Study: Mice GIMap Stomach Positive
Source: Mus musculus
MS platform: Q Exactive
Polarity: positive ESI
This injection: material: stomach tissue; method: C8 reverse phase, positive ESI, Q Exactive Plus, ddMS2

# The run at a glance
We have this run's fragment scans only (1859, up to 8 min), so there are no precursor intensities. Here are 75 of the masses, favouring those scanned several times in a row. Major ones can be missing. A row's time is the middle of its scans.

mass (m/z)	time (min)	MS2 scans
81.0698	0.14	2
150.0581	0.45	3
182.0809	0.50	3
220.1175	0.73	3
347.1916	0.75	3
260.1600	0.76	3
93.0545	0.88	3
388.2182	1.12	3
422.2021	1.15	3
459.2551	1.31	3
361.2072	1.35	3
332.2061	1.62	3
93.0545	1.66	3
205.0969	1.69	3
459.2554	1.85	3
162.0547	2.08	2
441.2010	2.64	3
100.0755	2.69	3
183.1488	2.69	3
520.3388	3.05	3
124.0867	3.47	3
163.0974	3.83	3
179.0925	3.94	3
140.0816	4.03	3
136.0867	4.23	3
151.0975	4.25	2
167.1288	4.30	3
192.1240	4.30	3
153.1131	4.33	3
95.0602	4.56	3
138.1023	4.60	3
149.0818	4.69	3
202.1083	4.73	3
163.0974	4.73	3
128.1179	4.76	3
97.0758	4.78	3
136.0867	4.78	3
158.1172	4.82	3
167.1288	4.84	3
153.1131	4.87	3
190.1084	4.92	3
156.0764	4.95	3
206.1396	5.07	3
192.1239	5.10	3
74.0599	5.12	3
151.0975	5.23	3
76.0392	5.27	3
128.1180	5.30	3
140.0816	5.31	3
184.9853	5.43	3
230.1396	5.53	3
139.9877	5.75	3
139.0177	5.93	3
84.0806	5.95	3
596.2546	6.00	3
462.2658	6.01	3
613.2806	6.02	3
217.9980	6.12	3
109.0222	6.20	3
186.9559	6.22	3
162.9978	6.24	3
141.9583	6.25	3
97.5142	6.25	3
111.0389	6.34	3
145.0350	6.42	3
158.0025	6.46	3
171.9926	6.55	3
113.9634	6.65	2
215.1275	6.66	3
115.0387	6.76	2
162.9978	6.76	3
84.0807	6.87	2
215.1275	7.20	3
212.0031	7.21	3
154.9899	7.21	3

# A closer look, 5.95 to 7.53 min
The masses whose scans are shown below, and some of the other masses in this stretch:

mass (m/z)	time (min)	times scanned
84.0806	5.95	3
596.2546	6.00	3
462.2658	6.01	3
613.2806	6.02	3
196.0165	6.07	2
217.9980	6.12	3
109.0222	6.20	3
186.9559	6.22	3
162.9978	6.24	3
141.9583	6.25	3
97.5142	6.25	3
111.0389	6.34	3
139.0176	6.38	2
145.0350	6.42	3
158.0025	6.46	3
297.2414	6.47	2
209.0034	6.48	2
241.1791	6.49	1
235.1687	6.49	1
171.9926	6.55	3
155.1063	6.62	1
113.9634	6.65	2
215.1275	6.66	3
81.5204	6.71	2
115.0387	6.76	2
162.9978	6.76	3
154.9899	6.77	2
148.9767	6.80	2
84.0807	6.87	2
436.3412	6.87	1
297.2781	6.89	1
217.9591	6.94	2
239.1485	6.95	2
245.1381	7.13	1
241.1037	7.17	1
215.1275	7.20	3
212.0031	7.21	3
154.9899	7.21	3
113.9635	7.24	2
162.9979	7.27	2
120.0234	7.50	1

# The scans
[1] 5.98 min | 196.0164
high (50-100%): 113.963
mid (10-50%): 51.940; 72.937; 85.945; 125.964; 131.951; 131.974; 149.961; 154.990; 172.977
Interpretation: Likely inorganic or metal-containing ion.

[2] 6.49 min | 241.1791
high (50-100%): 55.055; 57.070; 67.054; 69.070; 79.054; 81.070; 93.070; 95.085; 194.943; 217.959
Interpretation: Ion formula C14H25O3+; adduct and structure open.
Annotated peaks:
- 55.055 C4H7+
- 57.070 C4H9+
- 67.054 C5H7+
- 69.070 C5H9+
- 79.054 C6H7+
- 81.070 C6H9+
- 93.070 C7H9+
- 95.085 C7H11+

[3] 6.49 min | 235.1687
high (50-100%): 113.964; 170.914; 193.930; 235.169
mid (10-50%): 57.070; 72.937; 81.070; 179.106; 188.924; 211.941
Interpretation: C15H23O2+; most likely C15H22O2 as [M+H]+. No structure assigned.

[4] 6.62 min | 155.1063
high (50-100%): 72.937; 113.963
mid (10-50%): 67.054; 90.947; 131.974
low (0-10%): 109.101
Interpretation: C9H15O2+; most likely C9H14O2 as [M+H]+. No structure assigned. Some main peaks are unassigned, so the spectrum may be mixed.

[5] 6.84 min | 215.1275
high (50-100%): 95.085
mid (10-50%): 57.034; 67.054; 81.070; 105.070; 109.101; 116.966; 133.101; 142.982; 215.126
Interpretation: C11H19O4+; most likely C11H18O4 as [M+H]+. No structure assigned.
Annotated peaks:
- 57.034 C3H5O+
- 67.054 C5H7+
- 81.070 C6H9+
- 95.085 C7H11+
- 105.070 C8H9+
- 109.101 C8H13+
- 133.101 C10H13+
- 215.126 precursor

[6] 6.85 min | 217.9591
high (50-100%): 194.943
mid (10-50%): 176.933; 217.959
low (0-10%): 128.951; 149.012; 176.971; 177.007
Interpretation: Reads as salt cluster ion (C4H7NO3NaK2+).

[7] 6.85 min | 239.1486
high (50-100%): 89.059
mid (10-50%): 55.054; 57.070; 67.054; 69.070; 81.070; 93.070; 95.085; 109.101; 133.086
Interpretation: Tentative composition C10H23O6+.
Candidates for C10H22O6 [M+H]+, with the chance of each:
- decane-1,2,3,7,8,9-hexol, CC(O)C(O)C(O)CCCC(O)C(O)CO: 4%
- 5-(2-hydroxyethyl)octane-1,1,1,7,8-pentol, OCCC(CCCC(O)(O)O)CC(O)CO: 4%
- pentaethylene glycol, OCCOCCOCCOCCOCCO: 4%
- none of these: 88%
Annotated peaks:
- 55.054 C4H7+
- 57.070 C4H9+
- 67.054 C5H7+
- 69.070 C5H9+
- 81.070 C6H9+
- 89.059 C4H9O2+
- 93.070 C7H9+
- 95.085 C7H11+
- 109.101 C8H13+
- 133.086 C6H13O3+

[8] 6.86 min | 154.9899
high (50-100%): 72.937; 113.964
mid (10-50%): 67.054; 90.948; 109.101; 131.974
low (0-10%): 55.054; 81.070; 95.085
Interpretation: Reads as iron adduct ion (FeC4H7N2O+).

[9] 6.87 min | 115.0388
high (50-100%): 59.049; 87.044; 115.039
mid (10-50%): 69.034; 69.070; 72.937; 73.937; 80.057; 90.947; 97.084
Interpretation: Precursor loses CO to 87.044, CH2O2 to 69.034. By mass alone: 87.044 C4H7O2+, 69.034 C4H5O+, 59.049 C3H7O+.

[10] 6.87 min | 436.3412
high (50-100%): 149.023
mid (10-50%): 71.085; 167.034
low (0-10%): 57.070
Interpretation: C26H46NO4+; most likely C26H42O4 as [M+NH4]+. No structure assigned. Class: Benzene and substituted derivatives.
Candidates for C26H42O4 [M+NH4]+, with the chance of each:
- Dinonyl phthalate, CCCCCCCCCOC(=O)c1ccccc1C(=O)OCCCCCCCCC: 11%
- Octyl decyl phthalate, CCCCCCCCCCOC(=O)c1ccccc1C(=O)OCCCCCCCC: 5%
- 1-O-heptyl 2-O-undecyl benzene-1,2-dicarboxylate, CCCCCCCCCCCOC(=O)c1ccccc1C(=O)OCCCCCCC: 4%
- bis(2-ethylheptyl) benzene-1,2-dicarboxylate, CCCCCC(CC)COC(=O)c1ccccc1C(=O)OCC(CC)CCCCC: 3%
- none of these: 77%
Annotated peaks:
- 57.070 C4H9+
- 71.085 C5H11+
- 149.023 C8H5O3+
- 167.034 C8H7O4+

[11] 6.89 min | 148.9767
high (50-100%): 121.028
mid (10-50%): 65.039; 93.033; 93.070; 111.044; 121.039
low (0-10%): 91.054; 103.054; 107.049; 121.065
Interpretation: Not annotated.

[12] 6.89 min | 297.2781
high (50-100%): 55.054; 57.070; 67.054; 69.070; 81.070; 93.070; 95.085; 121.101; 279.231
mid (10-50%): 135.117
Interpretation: A weak lead: FA 18:1 methyl ester, C19H36O2, [M+H]+.
Annotated peaks:
- 55.054 C4H7+
- 57.070 C4H9+
- 67.054 C5H7+
- 69.070 C5H9+
- 81.070 C6H9+
- 93.070 C7H9+
- 95.085 C7H11+
- 121.101 C9H13+
- 135.117 C10H15+

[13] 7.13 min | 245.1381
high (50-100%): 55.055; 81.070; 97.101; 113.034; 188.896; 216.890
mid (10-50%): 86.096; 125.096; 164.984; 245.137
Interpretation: By mass alone: 125.096 C8H13O+, 97.101 C7H13+, 86.096 C5H12N+, 81.070 C6H9+, 55.055 C4H7+. Possible markers: 86.096 (leucine or isoleucine immonium).

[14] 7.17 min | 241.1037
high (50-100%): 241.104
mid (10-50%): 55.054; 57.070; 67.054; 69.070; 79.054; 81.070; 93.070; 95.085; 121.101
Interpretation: C10H18NaO5+; most likely C10H18O5 as [M+Na]+. No structure assigned.
Annotated peaks:
- 55.054 C4H7+
- 57.070 C4H9+
- 67.054 C5H7+
- 69.070 C5H9+
- 79.054 C6H7+
- 81.070 C6H9+
- 93.070 C7H9+
- 95.085 C7H11+
- 121.101 C9H13+
- 241.104 precursor

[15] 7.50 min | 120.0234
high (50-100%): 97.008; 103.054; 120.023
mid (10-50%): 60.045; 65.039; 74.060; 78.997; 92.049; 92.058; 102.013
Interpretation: Precursor loses H2O to 102.013. By mass alone: 60.045 C2H6NO+.

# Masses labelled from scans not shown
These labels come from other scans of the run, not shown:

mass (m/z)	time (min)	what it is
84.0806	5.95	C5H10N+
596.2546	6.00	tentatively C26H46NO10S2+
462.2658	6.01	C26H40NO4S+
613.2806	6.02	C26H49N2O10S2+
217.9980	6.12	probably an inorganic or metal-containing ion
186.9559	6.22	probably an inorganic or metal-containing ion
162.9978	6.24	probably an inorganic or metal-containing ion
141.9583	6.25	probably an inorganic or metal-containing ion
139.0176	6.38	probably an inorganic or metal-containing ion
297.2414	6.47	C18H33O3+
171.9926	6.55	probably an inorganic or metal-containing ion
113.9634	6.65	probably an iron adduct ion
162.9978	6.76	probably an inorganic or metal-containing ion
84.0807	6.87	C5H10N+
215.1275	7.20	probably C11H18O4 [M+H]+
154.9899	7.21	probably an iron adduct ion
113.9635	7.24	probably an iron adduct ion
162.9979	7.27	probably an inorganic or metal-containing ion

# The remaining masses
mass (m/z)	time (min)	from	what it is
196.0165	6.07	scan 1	probably an inorganic or metal-containing ion
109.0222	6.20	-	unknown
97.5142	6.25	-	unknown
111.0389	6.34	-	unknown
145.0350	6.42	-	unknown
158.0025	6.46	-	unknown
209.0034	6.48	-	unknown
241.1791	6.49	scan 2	C14H25O3+
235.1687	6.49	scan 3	probably C15H22O2 [M+H]+
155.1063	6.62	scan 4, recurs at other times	probably C9H14O2 [M+H]+ (the spectrum may be mixed) (perhaps background, or a peak's tail)
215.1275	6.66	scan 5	probably C11H18O4 [M+H]+
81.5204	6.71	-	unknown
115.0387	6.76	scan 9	unknown
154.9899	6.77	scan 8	probably an iron adduct ion
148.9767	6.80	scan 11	unknown
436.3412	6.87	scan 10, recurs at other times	probably C26H42O4 [M+NH4]+ (perhaps background, or a peak's tail)
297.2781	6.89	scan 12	tentatively FA 18:1 methyl ester, C19H36O2 [M+H]+
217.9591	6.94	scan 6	probably a salt cluster ion
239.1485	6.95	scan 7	tentatively C10H23O6+
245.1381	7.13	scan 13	unknown
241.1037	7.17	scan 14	probably C10H18O5 [M+Na]+
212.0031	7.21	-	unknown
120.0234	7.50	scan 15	unknown